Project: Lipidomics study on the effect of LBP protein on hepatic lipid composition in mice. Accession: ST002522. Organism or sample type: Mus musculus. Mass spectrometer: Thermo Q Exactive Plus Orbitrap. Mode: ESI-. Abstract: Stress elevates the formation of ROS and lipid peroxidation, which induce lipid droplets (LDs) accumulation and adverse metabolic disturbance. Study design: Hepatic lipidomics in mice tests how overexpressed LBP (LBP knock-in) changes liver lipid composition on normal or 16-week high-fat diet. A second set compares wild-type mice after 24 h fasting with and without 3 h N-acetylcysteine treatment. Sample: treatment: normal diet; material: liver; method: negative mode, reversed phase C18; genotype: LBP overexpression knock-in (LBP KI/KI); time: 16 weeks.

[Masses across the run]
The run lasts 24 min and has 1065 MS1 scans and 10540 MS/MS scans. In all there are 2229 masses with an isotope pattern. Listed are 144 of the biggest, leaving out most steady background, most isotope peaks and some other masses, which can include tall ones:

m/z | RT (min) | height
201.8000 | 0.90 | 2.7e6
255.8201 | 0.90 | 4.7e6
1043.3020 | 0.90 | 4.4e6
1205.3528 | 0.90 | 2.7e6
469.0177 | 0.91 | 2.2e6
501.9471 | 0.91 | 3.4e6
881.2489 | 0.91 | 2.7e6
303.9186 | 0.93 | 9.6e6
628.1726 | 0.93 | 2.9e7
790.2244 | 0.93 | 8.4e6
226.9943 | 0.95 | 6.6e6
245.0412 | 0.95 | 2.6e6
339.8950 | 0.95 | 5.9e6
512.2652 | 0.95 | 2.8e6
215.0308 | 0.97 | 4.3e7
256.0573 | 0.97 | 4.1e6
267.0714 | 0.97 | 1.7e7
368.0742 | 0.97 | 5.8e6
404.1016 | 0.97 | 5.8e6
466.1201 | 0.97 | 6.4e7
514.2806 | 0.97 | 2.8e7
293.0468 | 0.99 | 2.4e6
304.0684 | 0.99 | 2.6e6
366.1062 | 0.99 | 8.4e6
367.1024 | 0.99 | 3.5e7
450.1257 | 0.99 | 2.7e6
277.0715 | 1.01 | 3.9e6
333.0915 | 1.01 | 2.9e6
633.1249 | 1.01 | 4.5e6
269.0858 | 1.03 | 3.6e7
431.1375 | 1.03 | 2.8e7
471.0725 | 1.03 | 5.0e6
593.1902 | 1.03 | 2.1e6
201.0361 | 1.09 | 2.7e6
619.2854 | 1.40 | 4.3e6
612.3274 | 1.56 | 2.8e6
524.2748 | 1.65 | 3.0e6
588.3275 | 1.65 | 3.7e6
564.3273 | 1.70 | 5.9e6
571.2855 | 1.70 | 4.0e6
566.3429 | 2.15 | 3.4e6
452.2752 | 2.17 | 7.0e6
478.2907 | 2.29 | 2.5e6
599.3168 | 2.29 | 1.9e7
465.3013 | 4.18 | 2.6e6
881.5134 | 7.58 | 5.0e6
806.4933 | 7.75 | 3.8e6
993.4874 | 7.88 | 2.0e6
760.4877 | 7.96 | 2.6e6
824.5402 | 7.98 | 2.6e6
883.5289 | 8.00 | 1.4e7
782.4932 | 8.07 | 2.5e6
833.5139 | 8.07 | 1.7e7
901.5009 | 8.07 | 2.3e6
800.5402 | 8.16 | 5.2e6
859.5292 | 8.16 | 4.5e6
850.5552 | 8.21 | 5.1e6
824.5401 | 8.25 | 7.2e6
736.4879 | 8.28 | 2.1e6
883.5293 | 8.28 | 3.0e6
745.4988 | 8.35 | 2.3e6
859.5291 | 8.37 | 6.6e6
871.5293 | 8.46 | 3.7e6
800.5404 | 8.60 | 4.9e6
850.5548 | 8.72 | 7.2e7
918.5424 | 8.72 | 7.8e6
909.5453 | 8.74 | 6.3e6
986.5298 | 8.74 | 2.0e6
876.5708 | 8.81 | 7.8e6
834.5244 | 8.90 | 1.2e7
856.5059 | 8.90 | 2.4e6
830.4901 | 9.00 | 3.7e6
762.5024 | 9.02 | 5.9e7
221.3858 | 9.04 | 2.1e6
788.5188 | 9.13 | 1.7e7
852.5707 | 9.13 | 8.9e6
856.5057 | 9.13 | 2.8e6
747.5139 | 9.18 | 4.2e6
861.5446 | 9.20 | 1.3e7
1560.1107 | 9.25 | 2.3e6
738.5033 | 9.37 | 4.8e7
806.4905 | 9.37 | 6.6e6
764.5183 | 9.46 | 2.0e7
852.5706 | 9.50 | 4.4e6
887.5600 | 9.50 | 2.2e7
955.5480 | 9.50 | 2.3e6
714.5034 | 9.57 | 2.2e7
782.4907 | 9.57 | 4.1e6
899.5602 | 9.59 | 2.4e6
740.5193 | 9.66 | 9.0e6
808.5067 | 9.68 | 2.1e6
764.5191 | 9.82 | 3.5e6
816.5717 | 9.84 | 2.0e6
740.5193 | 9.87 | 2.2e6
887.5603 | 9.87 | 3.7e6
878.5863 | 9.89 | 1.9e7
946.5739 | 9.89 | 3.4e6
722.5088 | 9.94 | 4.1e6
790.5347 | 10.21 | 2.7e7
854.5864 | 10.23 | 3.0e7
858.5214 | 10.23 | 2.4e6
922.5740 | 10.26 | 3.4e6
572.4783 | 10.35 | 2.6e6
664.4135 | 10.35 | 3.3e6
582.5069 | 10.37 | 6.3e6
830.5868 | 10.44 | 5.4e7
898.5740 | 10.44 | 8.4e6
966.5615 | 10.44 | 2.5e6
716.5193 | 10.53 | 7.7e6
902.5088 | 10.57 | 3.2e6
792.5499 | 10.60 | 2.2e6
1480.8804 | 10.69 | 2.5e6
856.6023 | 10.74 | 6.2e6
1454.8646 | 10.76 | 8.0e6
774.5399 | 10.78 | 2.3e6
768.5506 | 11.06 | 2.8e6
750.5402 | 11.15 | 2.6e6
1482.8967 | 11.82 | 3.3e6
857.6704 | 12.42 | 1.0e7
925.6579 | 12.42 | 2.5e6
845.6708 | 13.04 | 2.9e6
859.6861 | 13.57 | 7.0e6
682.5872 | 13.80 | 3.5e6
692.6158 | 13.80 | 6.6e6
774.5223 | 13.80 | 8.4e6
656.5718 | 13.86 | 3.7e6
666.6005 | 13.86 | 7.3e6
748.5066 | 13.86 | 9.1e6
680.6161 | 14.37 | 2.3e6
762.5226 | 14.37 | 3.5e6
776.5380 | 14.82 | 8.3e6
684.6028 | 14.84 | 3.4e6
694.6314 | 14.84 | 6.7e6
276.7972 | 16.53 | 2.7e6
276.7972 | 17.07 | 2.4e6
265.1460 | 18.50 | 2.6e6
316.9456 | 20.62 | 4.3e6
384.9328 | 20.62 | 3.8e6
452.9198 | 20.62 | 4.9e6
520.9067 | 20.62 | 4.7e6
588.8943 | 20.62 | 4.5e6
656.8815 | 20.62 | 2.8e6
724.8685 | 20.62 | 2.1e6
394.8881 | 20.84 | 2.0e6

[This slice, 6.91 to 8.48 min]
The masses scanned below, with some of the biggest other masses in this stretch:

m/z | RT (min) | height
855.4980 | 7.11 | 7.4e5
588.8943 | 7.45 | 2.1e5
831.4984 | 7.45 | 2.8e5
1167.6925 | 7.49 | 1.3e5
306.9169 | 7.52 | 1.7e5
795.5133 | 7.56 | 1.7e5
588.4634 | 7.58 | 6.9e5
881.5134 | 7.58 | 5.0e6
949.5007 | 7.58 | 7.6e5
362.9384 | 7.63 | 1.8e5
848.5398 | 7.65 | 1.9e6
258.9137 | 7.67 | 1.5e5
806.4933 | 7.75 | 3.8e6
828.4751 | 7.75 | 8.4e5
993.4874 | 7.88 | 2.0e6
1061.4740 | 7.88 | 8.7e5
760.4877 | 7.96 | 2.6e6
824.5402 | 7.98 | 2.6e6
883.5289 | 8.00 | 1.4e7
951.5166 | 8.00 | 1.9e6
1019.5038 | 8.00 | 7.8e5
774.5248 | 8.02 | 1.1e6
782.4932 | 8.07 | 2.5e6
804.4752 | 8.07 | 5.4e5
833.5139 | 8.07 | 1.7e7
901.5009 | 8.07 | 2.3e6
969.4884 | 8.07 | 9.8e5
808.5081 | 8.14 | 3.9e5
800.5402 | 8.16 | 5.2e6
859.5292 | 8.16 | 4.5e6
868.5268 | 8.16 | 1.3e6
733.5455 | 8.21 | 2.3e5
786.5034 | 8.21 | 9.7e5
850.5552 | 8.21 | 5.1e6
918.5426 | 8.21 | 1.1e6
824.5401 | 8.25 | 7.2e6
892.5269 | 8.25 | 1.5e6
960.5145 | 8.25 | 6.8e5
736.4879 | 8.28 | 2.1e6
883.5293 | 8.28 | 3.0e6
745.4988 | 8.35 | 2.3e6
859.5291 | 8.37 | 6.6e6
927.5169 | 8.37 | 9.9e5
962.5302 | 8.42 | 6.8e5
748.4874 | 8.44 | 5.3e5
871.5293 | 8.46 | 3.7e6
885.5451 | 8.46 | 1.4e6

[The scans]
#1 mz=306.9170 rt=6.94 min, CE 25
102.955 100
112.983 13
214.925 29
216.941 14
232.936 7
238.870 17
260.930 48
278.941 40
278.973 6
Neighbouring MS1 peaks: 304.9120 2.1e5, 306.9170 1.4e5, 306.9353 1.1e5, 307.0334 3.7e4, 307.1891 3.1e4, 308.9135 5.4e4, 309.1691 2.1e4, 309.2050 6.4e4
Reads as inorganic or metal-containing ion. The spectrum may be mixed.

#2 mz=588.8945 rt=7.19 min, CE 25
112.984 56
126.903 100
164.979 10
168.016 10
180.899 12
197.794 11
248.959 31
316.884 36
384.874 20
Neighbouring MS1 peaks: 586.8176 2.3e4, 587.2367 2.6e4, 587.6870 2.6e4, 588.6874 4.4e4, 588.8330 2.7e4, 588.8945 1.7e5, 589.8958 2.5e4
Reads as inorganic or metal-containing ion.

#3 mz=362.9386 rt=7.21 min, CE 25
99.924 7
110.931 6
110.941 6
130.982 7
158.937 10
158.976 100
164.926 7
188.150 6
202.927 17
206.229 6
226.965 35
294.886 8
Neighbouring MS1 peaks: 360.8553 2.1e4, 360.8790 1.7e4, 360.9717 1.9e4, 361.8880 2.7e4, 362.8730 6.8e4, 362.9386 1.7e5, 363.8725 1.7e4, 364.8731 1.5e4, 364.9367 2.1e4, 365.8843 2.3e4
Reads as inorganic or metal-containing ion.

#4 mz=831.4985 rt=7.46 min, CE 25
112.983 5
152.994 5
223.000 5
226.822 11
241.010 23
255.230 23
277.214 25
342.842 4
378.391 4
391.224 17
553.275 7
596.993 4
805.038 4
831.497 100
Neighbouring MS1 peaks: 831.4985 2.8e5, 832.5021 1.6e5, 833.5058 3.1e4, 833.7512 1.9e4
PI 16:0_18:3, C43H77O13P, [M-H]-; phosphatidylinositol by its class-specific fragments. Chain lengths come from the fragments; sn-positions and double-bond positions are open.
Annotated peaks: 831.497 = C43H76O13P- (precursor); 553.275 = C25H46O11P-; 391.224 = C26H31O3-; 255.230 = C16H31O2-; 241.010 = C6H10O8P-; 223.000 = C6H8O7P-; 152.994 = C3H6O5P-

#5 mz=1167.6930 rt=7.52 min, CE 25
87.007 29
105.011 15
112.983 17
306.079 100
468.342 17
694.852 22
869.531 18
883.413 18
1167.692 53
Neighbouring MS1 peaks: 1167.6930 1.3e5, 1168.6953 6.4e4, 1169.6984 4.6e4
Best ion formula, uncertain: C57H103N2O22-. This scan alone may not settle the call.

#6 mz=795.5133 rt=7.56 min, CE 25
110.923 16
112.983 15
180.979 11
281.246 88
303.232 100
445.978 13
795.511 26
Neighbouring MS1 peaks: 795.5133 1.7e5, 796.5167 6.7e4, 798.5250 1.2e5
Best ion formula, uncertain: C44H76O10P-.

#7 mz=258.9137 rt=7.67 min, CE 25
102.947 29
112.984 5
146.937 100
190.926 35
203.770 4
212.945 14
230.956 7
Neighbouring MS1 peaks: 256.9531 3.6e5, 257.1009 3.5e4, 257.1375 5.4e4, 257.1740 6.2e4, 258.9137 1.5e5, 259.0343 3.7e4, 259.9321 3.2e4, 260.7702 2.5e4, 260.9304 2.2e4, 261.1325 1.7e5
Reads as inorganic or metal-containing ion.

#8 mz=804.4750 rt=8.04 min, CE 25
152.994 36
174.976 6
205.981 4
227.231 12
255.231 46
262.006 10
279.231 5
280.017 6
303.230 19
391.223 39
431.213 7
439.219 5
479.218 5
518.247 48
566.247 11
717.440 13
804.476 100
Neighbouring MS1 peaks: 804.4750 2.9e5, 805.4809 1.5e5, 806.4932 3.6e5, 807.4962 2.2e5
Ion formula C42H72NNaO10P-; adduct and structure open. Likely class: Glycerophospholipids. This ion alone may not settle the call.
Annotated peaks: 804.476 = C42H72NNaO10P- (precursor); 566.247 = C28H41NO9P-; 479.218 = C25H36O7P-; 439.219 = C21H37NaO6P-; 303.230 = C20H31O2-; 280.017 = C6H12NNaO8P-; 279.231 = C18H31O2-; 255.231 = C16H31O2-; 174.976 = C3H5NaO5P-

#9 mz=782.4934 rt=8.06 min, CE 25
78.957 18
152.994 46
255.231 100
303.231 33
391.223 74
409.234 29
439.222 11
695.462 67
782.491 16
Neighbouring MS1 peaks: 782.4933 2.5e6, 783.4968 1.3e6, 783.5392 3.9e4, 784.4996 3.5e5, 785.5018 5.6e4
Level 3: PS 16:0_20:4 | C42H74NO10P | [M-H]-. Chain lengths come from the fragments; sn-positions and double-bond positions are open.
Annotated peaks: 782.491 = C42H73NO10P- (precursor); 695.462 = C39H68O8P- (C3H5NO2 lost); 439.222 = C23H36O6P-; 409.234 = C19H38O7P-; 391.223 = C19H36O6P-; 303.231 = C20H31O2-; 255.231 = C16H31O2-; 152.994 = C3H6O5P-

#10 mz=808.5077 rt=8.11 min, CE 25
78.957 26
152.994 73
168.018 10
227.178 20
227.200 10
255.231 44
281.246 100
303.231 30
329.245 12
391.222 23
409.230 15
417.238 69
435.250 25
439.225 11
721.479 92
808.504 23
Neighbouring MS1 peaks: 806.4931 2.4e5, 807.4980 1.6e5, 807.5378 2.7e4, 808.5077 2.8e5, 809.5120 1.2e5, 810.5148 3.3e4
Lipid: PS 38:5 (C44H76NO10P, [M-H]-).
Annotated peaks: 808.504 = C44H75NO10P- (precursor); 439.225 = C30H31O3-; 435.250 = C28H35O4-; 417.238 = C21H38O6P-; 391.222 = C19H36O6P-; 329.245 = C22H33O2-; 303.231 = C20H31O2-; 281.246 = C18H33O2-; 255.231 = C16H31O2-; 227.200 = C14H27O2-; 152.994 = C3H6O5P-

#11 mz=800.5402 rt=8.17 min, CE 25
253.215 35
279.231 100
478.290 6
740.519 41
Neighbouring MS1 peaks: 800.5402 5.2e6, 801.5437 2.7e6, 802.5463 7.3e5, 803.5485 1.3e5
The fragments point to phosphatidylcholine: PC 16:1_18:2, C42H78NO8P, [M+HCOO]-.
Annotated peaks: 740.519 = C41H75NO8P- (C2H4O2 lost); 478.290 = C23H45NO7P-; 279.231 = C18H31O2-; 253.215 = C16H29O2-

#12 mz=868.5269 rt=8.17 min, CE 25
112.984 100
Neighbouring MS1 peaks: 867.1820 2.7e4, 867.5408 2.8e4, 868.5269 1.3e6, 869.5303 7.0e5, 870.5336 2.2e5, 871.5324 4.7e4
Appears at about the same time as scan 11, and together they fit one molecule, C42H78NO8P, as [M+HCOO]- there and [M+HCOO+HCOONa]- here. The ion is then C44H80NNaO12P-.
Annotated peaks: 112.984 = C2H2NaO4-

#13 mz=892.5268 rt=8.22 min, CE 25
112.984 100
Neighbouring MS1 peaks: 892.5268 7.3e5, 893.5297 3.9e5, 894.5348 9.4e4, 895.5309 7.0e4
Ion formula C46H80NNaO12P-; adduct and structure open. This ion alone may not settle the call.
Annotated peaks: 112.984 = C2H2NaO4-

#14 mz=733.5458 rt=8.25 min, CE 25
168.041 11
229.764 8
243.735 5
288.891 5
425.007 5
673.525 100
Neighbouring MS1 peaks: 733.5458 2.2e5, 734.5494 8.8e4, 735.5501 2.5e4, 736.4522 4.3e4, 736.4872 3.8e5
SM 33:1;O2, C38H77N2O6P, [M+HCOO]-; sphingomyelin by its class-specific fragments.
Annotated peaks: 673.525 = C37H74N2O6P- (C2H4O2 lost); 168.041 = C4H11NO4P-

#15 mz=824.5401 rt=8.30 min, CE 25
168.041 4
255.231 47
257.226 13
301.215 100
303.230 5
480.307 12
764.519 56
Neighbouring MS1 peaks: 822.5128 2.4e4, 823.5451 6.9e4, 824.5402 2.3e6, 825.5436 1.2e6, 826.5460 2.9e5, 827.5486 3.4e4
Fragments are those of a phosphatidylcholine. Mass fits PC 16:0_20:5, C44H78NO8P, as [M+HCOO]-. Double-bond positions are not determined.
Annotated peaks: 764.519 = C43H75NO8P- (C2H4O2 lost); 480.307 = C23H47NO7P-; 303.230 = C20H31O2-; 301.215 = C20H29O2-; 257.226 = C19H29-; 255.231 = C16H31O2-

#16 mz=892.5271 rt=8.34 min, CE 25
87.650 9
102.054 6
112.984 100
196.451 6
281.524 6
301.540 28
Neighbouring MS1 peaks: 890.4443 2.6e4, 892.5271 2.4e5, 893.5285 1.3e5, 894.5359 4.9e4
Comes out with scan 15, and together they fit one molecule, C44H78NO8P, as [M+HCOO]- there and [M+HCOO+HCOONa]- here. So this ion is probably C46H80NNaO12P-.
Annotated peaks: 112.984 = C2H2NaO4-

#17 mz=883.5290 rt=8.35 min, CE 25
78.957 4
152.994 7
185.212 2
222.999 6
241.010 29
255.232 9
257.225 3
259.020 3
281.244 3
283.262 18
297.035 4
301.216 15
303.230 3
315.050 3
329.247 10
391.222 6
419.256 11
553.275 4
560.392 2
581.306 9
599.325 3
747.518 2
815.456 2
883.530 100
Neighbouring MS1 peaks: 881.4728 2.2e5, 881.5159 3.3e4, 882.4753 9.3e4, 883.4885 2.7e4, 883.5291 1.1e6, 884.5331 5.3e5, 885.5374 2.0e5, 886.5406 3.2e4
Level 3: PI 38:5 | C47H81O13P | [M-H]-. Sum composition; the individual chains are not resolved.
Annotated peaks: 883.530 = C47H80O13P- (precursor); 581.306 = C27H50O11P-; 553.275 = C25H46O11P-; 419.256 = C28H35O3-; 391.222 = C19H36O6P-; 329.247 = C22H33O2-; 303.230 = C20H31O2-; 301.216 = C20H29O2-; 297.035 = C9H14O9P-; 283.262 = C18H35O2-; 259.020 = C6H12O9P-; 257.225 = C19H29-; 255.232 = C16H31O2-; 241.010 = C6H10O8P-; 222.999 = C6H8O7P-; 152.994 = C3H6O5P-

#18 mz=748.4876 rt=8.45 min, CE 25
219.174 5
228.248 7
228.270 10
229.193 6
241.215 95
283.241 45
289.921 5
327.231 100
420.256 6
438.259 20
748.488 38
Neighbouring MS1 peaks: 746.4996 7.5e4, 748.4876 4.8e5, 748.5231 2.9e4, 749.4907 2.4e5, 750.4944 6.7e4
Likely formula C42H72NO8P ([M-H]-, ion C42H71NO8P-). Likely class: Glycerophospholipids.
Annotated peaks: 748.488 = C42H71NO8P- (precursor); 438.259 = C20H41NO7P-; 327.231 = C22H31O2-; 283.241 = C21H31-; 241.215 = C15H29O2-; 219.174 = C15H23O-

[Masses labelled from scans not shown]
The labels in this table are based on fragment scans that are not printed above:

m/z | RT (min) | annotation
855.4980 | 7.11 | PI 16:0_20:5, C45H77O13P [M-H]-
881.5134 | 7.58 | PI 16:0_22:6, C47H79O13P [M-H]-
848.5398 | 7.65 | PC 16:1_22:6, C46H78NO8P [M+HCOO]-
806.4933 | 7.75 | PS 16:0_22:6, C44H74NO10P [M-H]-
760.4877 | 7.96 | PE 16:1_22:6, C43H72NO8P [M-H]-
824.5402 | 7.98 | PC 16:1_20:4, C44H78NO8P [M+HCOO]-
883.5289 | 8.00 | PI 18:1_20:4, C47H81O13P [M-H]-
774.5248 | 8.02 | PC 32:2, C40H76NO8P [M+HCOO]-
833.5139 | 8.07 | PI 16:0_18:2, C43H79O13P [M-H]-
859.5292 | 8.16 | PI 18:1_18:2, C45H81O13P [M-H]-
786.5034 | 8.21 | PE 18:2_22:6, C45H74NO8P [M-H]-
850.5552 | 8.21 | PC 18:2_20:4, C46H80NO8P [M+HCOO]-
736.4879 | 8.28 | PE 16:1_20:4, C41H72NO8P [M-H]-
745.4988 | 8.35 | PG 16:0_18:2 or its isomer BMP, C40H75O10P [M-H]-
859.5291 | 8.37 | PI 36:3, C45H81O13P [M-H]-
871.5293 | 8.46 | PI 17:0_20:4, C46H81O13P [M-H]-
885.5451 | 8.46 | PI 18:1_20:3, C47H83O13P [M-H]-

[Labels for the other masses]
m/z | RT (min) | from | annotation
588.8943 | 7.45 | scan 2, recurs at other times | probably an inorganic or metal-containing ion (perhaps background, or a peak's tail)
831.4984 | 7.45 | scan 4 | PI 16:0_18:3, C43H77O13P [M-H]-
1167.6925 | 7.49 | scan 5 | tentatively C57H103N2O22-
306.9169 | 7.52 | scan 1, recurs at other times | probably an inorganic or metal-containing ion (perhaps background, or a peak's tail)
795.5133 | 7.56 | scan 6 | tentatively C44H76O10P-
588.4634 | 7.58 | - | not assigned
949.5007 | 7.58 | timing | probably [M-H+HCOONa]- of the molecule that gives 881.5134 (PI 16:0_22:6)
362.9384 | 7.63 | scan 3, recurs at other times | probably an inorganic or metal-containing ion (perhaps background, or a peak's tail)
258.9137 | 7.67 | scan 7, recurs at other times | probably an inorganic or metal-containing ion (perhaps background, or a peak's tail)
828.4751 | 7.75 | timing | probably [M+Na-2H]- of the molecule that gives 806.4933 (PS 16:0_22:6)
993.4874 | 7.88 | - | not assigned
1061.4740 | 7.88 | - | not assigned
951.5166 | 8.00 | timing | probably [M-H+HCOONa]- of the molecule that gives 883.5289 (PI 18:1_20:4)
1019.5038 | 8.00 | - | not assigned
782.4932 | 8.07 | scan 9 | PS 16:0_20:4, C42H74NO10P [M-H]-
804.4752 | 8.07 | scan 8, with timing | probably [M+Na-2H]- of the molecule that gives 782.4932 (PS 16:0_20:4)
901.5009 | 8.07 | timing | probably [M-H+HCOONa]- of the molecule that gives 833.5139 (PI 16:0_18:2)
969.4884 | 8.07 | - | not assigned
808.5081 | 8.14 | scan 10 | PS 38:5, C44H76NO10P [M-H]-
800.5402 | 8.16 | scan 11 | PC 16:1_18:2, C42H78NO8P [M+HCOO]-
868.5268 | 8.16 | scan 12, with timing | probably [M+HCOO+HCOONa]- of the molecule that gives 800.5402 (PC 16:1_18:2)
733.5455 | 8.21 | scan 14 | SM 33:1;O2, C38H77N2O6P [M+HCOO]-
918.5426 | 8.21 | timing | probably [M+HCOO+HCOONa]- of the molecule that gives 850.5552 (PC 18:2_20:4)
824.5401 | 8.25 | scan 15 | PC 16:0_20:5, C44H78NO8P [M+HCOO]-
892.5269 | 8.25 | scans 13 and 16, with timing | probably [M+HCOO+HCOONa]- of the molecule that gives 824.5401 (PC 16:0_20:5)
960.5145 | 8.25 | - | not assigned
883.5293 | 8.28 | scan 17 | PI 38:5, C47H81O13P [M-H]-
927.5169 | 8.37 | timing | probably [M-H+HCOONa]- of the molecule that gives 859.5291 (PI 36:3)
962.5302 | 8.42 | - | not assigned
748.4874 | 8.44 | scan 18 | probably C42H72NO8P [M-H]-

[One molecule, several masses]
- At 7.58 min, 2 masses probably come from one molecule, PI 16:0_22:6 (C47H79O13P): 881.5134 [M-H]- and 949.5007 [M-H+HCOONa]-.
- At 7.75 min, 2 masses probably come from one molecule, PS 16:0_22:6 (C44H74NO10P): 806.4933 [M-H]- and 828.4751 [M+Na-2H]-.
- At 8.00 min, 2 masses probably come from one molecule, PI 18:1_20:4 (C47H81O13P): 883.5289 [M-H]- and 951.5166 [M-H+HCOONa]-.
- At 8.07 min, 2 masses probably come from one molecule, PS 16:0_20:4 (C42H74NO10P): 782.4932 [M-H]- and 804.4752 [M+Na-2H]-.
- At 8.07 min, 2 masses probably come from one molecule, PI 16:0_18:2 (C43H79O13P): 833.5139 [M-H]- and 901.5009 [M-H+HCOONa]-.
- At 8.16 min, 2 masses probably come from one molecule, PC 16:1_18:2 (C42H78NO8P): 800.5402 [M+HCOO]- and 868.5268 [M+HCOO+HCOONa]-.
- At 8.21 min, 2 masses probably come from one molecule, PC 18:2_20:4 (C46H80NO8P): 850.5552 [M+HCOO]- and 918.5426 [M+HCOO+HCOONa]-.
- At 8.25 min, 2 masses probably come from one molecule, PC 16:0_20:5 (C44H78NO8P): 824.5401 [M+HCOO]- and 892.5269 [M+HCOO+HCOONa]-.
- At 8.37 min, 2 masses probably come from one molecule, PI 36:3 (C45H81O13P): 859.5291 [M-H]- and 927.5169 [M-H+HCOONa]-.